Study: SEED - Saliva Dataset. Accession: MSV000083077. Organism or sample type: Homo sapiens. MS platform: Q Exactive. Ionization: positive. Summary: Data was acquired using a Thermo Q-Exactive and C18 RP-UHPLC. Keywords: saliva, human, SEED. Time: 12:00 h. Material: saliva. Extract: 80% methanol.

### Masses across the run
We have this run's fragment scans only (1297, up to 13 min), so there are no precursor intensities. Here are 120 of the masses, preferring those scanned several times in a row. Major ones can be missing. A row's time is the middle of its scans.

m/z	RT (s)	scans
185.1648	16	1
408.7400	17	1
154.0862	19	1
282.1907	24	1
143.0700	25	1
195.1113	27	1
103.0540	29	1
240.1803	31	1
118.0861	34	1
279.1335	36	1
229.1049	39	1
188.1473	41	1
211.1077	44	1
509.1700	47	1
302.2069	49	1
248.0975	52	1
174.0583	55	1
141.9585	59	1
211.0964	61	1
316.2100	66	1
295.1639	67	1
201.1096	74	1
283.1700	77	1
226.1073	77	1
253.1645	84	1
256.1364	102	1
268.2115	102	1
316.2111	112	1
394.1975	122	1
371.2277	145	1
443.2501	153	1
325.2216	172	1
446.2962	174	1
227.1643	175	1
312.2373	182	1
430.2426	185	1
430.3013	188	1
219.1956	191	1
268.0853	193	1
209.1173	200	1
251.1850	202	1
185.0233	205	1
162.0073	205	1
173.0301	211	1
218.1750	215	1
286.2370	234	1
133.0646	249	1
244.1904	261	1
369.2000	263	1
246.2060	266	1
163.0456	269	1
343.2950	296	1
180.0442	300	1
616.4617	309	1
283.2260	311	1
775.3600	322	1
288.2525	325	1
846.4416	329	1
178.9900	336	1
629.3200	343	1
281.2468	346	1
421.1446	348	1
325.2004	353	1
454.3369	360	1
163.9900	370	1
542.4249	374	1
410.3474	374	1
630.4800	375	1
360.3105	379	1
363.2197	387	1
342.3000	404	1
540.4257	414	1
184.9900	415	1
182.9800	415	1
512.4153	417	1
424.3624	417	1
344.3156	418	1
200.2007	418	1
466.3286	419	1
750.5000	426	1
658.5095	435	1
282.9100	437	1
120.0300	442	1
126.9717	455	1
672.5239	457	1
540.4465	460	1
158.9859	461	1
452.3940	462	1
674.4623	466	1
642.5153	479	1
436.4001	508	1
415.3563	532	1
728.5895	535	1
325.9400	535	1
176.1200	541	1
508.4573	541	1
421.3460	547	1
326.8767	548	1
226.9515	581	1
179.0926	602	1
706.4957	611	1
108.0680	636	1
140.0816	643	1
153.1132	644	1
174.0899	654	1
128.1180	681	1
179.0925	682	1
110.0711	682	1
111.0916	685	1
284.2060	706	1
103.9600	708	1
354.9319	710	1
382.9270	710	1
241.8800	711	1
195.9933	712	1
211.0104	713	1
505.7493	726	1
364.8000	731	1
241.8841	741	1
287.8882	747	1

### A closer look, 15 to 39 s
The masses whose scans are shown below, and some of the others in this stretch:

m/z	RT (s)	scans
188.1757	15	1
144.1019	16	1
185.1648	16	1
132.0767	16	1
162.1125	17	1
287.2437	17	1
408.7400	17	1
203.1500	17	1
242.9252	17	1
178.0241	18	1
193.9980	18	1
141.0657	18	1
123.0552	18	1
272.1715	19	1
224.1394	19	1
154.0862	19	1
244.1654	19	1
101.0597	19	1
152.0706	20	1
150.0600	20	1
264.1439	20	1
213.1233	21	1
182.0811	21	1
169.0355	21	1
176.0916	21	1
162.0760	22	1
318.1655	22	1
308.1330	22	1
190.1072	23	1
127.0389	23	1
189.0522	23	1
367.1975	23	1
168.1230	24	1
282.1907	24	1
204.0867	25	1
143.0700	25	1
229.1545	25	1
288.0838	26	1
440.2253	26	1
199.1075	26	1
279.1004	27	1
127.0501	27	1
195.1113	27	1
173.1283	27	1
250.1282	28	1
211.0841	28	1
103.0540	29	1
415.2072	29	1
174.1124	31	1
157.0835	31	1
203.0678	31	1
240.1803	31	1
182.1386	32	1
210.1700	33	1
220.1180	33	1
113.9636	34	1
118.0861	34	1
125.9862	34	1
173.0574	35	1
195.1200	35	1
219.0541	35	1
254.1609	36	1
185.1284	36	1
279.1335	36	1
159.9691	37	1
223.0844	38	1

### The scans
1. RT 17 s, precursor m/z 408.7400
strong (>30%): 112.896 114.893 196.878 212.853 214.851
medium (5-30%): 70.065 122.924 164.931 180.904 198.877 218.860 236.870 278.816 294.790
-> Reads as inorganic or metal-containing ion.

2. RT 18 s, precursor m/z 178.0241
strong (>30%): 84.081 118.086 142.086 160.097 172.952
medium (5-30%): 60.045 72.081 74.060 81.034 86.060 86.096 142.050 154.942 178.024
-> Formula: undetermined. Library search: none.

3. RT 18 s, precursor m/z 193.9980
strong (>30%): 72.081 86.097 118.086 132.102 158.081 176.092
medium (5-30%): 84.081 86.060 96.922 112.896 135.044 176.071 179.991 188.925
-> Formula: undetermined. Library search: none.

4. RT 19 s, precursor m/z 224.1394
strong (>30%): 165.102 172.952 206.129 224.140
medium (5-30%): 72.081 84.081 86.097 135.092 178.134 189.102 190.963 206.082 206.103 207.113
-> Likely formula C11H17N3O2 ([M+H]+, ion C11H18N3O2+).
Peak assignments: m/z 224.140 C11H18N3O2+ (precursor); m/z 207.113 C11H15N2O2+ (NH3 lost); m/z 206.129 C11H16N3O+ (H2O lost); m/z 189.102 C11H13N2O+ (H2O + NH3 lost); m/z 178.134 C10H16N3+ (CH2O2 lost); m/z 165.102 C9H13N2O+ (C2H5NO lost); m/z 135.092 C8H11N2+ (C3H7NO2 lost); m/z 86.097 C5H12N+; m/z 84.081 C5H10N+; m/z 72.081 C4H10N+

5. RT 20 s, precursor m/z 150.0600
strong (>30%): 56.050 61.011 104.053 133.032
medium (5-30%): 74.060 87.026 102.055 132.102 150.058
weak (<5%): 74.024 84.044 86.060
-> Likely formula C5H11NO2S ([M+H]+, ion C5H12NO2S+). Class: Carboxylic acids and derivatives.
Peak assignments: m/z 150.058 C5H12NO2S+ (precursor); m/z 133.032 C5H9O2S+ (NH3 lost); m/z 104.053 C4H10NS+ (CH2O2 lost); m/z 102.055 C4H8NO2+ (CH4S lost); m/z 87.026 C4H7S+ (CH5NO2 lost); m/z 74.060 C3H8NO+ (C2H4OS lost); m/z 74.024 C2H4NO2+ (C3H8S lost); m/z 61.011 C2H5S+ (C3H7NO2 lost); m/z 56.050 C3H6N+ (C2H6O2S lost)
Candidates for C5H11NO2S [M+H]+, with the chance of each: 0.12 Methionine, CSCCC(N)C(=O)O; 0.88 none of these

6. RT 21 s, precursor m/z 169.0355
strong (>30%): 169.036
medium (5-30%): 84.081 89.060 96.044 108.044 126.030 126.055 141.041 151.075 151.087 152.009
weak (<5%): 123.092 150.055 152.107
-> [M+H]+ of C5H4N4O3; best candidate, uncertain: Uric acid, O=c1[nH]c(=O)c2[nH]c(O)nc2[nH]1.

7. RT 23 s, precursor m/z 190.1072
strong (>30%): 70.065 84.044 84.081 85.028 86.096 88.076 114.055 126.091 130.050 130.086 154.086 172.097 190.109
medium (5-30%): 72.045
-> Mass differences fit H2O to 172.097, 2 H2O to 154.086, C2H4O2 to 130.086, CH2O2 + H2O to 126.091. Low-mass fragments fit 172.097 C8H14NO3+, 130.086 C6H12NO2+, 130.050 C5H8NO3+, 126.091 C7H12NO+, 114.055 C5H8NO2+, 88.076 C4H10NO+, 86.096 C5H12N+, 85.028 C4H5O2+, 84.081 C5H10N+, 84.044 C4H6NO+, 72.045 C3H6NO+, 70.065 C4H8N+. Possible markers: 86.096 (leucine or isoleucine immonium), 84.081 (lysine or pipecolate immonium), 84.044 (glutamate or glutamine fragment). Formula: undetermined. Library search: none.

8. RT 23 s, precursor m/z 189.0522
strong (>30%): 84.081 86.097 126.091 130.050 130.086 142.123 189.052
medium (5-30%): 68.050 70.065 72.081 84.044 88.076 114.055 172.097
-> Low-mass fragments fit 130.050 C5H8NO3+, 114.055 C5H8NO2+, 84.081 C5H10N+, 84.044 C4H6NO+, 72.081 C4H10N+, 70.065 C4H8N+, 68.050 C4H6N+. Possible markers: 84.081 (lysine or pipecolate immonium), 84.044 (glutamate or glutamine fragment), 70.065 (proline immonium). Formula: undetermined. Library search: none.

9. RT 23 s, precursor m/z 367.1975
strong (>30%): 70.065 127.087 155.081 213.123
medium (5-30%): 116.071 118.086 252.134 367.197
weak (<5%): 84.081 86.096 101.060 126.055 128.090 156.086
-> [M+H]+ of C17H26N4O5; a weak lead is NCC(=O)N1CCCC1C(=O)N1CCCC1C(=O)N1CCCC1C(=O)O or something close to it. Class: Polypeptides.
Peak assignments: m/z 367.197 C17H27N4O5+ (precursor); m/z 252.134 C12H18N3O3+; m/z 213.123 C10H17N2O3+; m/z 155.081 C7H11N2O2+; m/z 127.087 C6H11N2O+; m/z 118.086 C5H12NO2+; m/z 116.071 C5H10NO2+; m/z 70.065 C4H8N+

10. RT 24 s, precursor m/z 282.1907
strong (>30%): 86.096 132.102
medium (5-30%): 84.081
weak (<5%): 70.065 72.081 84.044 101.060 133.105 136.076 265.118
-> Likely formula C12H27NO6 ([M+H]+, ion C12H28NO6+). A better scan would help confirm this.
Peak assignments: m/z 132.102 C6H14NO2+; m/z 86.096 C5H12N+; m/z 84.081 C5H10N+; m/z 70.065 C4H8N+
Candidates for C12H27NO6 [M+H]+, with the chance of each: 0.13 OCCOCCOCCOCCN(CCO)CCO; 0.05 OCCOCCNCCOCCOCCOCCO; 0.82 none of these

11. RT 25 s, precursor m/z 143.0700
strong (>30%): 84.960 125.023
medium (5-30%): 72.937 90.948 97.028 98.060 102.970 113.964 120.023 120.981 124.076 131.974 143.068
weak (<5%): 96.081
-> Tentative composition C7H11O3+. Another ion of the same compound would help confirm this. Some main peaks are unassigned, so the spectrum may be mixed.

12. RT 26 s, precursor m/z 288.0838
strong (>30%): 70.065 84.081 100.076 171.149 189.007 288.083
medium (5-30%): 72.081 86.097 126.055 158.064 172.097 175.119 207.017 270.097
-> Tentative composition C13H15NNaO5+. The call may need more than this one scan.
Peak assignments: m/z 288.083 C13H15NNaO5+ (precursor); m/z 126.055 C6H8NO2+; m/z 100.076 C5H10NO+; m/z 86.097 C5H12N+; m/z 84.081 C5H10N+; m/z 72.081 C4H10N+; m/z 70.065 C4H8N+
Candidates for C13H15NO5 [M+Na]+, with the chance of each: 0.49 N-succinyl-phenylalanine, O=C(O)CCC(=O)NC(Cc1ccccc1)C(=O)O; 0.51 none of these

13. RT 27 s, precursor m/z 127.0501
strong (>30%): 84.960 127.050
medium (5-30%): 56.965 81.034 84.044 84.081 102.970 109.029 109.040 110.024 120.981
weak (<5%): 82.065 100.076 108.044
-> The ion is C5H7N2O2+.

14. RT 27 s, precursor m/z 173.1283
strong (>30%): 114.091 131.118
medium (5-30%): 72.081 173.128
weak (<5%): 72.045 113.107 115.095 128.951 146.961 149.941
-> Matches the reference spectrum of N-(4-acetamidobutyl)acetamide. Formula C8H16N2O2, ion [M+H]+, structure CC(=O)NCCCCNC(C)=O. No standard was run, so an isomer is possible. Belongs to Organic acids and derivatives / Carboxylic acids and derivatives.
Peak assignments: m/z 173.128 C8H17N2O2+ (precursor); m/z 131.118 C6H15N2O+ (C2H2O lost); m/z 114.091 C6H12NO+ (piece *CCCCNC(C)=O); m/z 113.107 C6H13N2+ (C2H4O2 lost); m/z 72.081 C4H10N+; m/z 72.045 C3H6NO+

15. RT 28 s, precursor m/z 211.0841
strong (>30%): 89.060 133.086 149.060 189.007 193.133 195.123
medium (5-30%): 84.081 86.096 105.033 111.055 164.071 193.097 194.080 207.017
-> Comes out with scan 14, and the two masses fit one molecule, C8H16N2O2, as [M+H]+ there and [M+K]+ here. That would make the ion C8H16KN2O2+.

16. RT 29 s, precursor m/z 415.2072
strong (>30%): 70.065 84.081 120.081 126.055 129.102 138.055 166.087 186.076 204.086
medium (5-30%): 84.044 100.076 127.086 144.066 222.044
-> Tentative formulas, best first: C19H31N2O8+ 0.62. Assuming C19H31N2O8+: assigned ions: 204.086 C8H14NO5+, 186.076 C8H12NO4+, 166.087 C9H12NO2+, 144.066 C6H10NO3+, 138.055 C7H8NO2+, 129.102 C6H13N2O+, 127.086 C6H11N2O+, 126.055 C6H8NO2+, 120.081 C8H10N+, 100.076 C5H10NO+, 84.081 C5H10N+, 84.044 C4H6NO+, 70.065 C4H8N+. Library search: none.

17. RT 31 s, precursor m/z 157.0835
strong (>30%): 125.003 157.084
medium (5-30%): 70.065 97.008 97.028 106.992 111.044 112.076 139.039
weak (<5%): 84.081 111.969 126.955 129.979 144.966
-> Low-mass fragments fit 112.076 C6H10NO+, 111.044 C6H7O2+, 97.028 C5H5O2+, 84.081 C5H10N+. Formula: undetermined. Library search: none.

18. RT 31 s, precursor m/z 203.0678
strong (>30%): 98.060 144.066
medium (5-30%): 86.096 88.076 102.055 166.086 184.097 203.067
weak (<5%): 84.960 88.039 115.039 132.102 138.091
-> Tentative composition C7H16KO4+. Another ion of the same compound would help confirm this. Some main peaks are unassigned, so the spectrum may be mixed.

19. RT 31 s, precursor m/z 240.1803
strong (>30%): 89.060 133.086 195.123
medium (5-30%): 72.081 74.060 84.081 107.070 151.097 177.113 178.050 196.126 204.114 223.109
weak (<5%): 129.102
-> Likely 3,6,9,12-Tetraoxatetradecan-1-ol, CCOCCOCCOCCOCCO (C10H22O5, [M+NH4]+). Class: Organooxygen compounds.
Peak assignments: m/z 195.123 C8H19O5+ (C2H7N lost); m/z 151.097 C6H15O4+ (piece *OCCOCCOCCO); m/z 107.070 C4H11O3+ (piece *OCCOCCO); m/z 89.060 C4H9O2+
Candidates for C10H22O5 [M+NH4]+, with the chance of each: 0.70 3,6,9,12-Tetraoxatetradecan-1-ol, CCOCCOCCOCCOCCO; 0.30 none of these

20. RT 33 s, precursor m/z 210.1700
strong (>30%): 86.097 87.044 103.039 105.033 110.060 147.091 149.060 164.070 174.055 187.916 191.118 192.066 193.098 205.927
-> Tentative composition C9H24NO4+. The call may need more than this one scan.

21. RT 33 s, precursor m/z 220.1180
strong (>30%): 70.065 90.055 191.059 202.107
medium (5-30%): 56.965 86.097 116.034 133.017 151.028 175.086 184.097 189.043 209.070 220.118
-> [M+H]+ of C9H17NO5; best candidate, uncertain: pantothenic acid, CC(C)(CO)C(O)C(=O)NCCC(=O)O.
Peak assignments: m/z 220.118 C9H18NO5+ (precursor); m/z 202.107 C9H16NO4+ (H2O lost); m/z 184.097 C9H14NO3+ (2 H2O lost); m/z 116.034 C4H6NO3+; m/z 90.055 C3H8NO2+; m/z 86.097 C5H12N+; m/z 70.065 C4H8N+
Candidates for C9H17NO5 [M+H]+, with the chance of each: 0.56 pantothenic acid, CC(C)(CO)C(O)C(=O)NCCC(=O)O; 0.44 none of these

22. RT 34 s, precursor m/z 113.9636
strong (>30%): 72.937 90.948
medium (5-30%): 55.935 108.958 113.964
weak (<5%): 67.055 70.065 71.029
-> Probably not a sample metabolite as such: iron adduct ion, FeC2H4NO+.

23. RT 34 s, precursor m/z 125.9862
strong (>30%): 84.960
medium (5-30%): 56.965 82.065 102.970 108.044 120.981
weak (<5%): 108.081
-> Probably not a sample metabolite as such: calcium adduct ion, CaC3H4NO2+.

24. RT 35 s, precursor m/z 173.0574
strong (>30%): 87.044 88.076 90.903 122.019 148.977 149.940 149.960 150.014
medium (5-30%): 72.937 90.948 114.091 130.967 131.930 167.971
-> Low-mass fragments fit 87.044 C4H7O2+. Formula: undetermined. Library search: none.

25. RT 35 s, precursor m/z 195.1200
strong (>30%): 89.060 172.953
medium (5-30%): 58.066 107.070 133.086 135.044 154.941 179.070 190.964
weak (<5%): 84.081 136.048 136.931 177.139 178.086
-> Formula: undetermined. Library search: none.

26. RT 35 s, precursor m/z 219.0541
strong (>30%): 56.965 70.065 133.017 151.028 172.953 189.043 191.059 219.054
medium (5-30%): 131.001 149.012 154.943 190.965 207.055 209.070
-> Probably not a sample metabolite as such: calcium adduct ion, CaC7H15O5+.

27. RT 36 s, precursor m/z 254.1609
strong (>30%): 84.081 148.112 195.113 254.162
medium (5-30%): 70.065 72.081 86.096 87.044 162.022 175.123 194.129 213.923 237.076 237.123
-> Tentative composition C11H20N5O2+.
Peak assignments: m/z 254.162 C11H20N5O2+ (precursor); m/z 195.113 C10H15N2O2+ (CH5N3 lost); m/z 194.129 C10H16N3O+ (CH4N2O lost); m/z 87.044 C4H7O2+; m/z 86.096 C5H12N+; m/z 84.081 C5H10N+; m/z 72.081 C4H10N+; m/z 70.065 C4H8N+
Candidates for C11H19N5O2 [M+H]+, with the chance of each: 0.39 Verpacamide A, NC(N)=NCCCC1NC(=O)C2CCCN2C1=O; 0.61 none of these

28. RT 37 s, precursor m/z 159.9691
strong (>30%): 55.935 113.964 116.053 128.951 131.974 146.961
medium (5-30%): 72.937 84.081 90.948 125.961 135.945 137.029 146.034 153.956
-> Reads as inorganic or metal-containing ion.

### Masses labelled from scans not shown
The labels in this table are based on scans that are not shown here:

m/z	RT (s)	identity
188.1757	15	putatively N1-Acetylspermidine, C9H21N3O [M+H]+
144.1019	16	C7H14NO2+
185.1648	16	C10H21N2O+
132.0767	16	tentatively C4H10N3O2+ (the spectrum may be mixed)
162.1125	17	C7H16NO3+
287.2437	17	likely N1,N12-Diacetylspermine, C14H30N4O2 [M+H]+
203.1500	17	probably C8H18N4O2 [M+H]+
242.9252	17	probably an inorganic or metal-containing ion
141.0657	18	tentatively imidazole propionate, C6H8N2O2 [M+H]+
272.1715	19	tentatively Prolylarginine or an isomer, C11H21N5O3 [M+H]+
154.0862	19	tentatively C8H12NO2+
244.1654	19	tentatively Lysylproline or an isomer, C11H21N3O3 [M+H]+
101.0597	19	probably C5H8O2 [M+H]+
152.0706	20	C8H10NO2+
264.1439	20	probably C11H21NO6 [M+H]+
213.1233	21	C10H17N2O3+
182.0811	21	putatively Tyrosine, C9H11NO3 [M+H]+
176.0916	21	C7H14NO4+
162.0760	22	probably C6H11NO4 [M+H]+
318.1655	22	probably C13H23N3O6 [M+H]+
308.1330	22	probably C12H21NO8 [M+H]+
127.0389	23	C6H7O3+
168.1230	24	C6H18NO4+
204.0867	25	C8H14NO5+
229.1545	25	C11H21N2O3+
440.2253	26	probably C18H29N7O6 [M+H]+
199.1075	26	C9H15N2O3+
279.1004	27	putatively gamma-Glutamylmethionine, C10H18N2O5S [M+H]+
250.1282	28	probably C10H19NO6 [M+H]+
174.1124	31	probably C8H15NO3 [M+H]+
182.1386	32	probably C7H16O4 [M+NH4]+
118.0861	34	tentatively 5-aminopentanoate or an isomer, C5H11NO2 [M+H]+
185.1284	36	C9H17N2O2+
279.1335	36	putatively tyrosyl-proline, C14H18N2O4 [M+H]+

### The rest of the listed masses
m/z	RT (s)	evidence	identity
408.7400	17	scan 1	probably an inorganic or metal-containing ion
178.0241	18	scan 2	no label
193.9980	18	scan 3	no label
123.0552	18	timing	probably [M+H-H2O]+ of the molecule that gives 141.0657 (tentatively imidazole propionate)
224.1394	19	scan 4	probably C11H17N3O2 [M+H]+
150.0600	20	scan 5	probably C5H11NO2S [M+H]+
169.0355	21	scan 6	tentatively Uric acid, C5H4N4O3 [M+H]+
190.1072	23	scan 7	no label
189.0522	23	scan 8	no label
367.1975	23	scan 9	tentatively NCC(=O)N1CCCC1C(=O)N1CCCC1C(=O)N1CCCC1C(=O)O or an isomer, C17H26N4O5 [M+H]+
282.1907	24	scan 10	probably C12H27NO6 [M+H]+
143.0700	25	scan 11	tentatively C7H11O3+ (the spectrum may be mixed)
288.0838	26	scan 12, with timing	tentatively C13H15NNaO5+, though it may just be [M+K]+ of the molecule that gives 250.1282 (C10H19NO6)
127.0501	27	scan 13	probably C5H7N2O2+
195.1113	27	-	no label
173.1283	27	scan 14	putatively N-(4-acetamidobutyl)acetamide, C8H16N2O2 [M+H]+
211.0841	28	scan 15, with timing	probably [M+K]+ of the molecule that gives 173.1283 (putatively N-(4-acetamidobutyl)acetamide)
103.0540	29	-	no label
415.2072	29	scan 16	no label
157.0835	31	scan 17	no label
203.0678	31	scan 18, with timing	probably [M+K]+ of the molecule that gives 182.1386 (C7H16O4)
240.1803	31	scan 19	likely 3,6,9,12-Tetraoxatetradecan-1-ol, C10H22O5 [M+NH4]+, usually a lab contaminant
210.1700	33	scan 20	tentatively C9H24NO4+
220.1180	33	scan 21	tentatively pantothenic acid, C9H17NO5 [M+H]+
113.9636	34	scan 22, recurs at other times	probably an iron adduct ion (perhaps background, or a peak's tail)
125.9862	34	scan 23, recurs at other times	probably a calcium adduct ion (perhaps background, or a peak's tail)
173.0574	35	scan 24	no label
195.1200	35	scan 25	no label
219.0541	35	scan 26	probably a calcium adduct ion
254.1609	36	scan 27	tentatively C11H20N5O2+
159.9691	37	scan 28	probably an inorganic or metal-containing ion
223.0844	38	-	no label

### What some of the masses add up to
- At 18 s, 2 masses probably come from one molecule, tentatively imidazole propionate (C6H8N2O2): 141.0657 [M+H]+ and 123.0552 [M+H-H2O]+.
- At 27 s, 2 masses probably come from one molecule, putatively N-(4-acetamidobutyl)acetamide (C8H16N2O2): 173.1283 [M+H]+ and 211.0841 [M+K]+.
- At 32 s, 2 masses probably come from one molecule, C7H16O4: 182.1386 [M+NH4]+ and 203.0678 [M+K]+.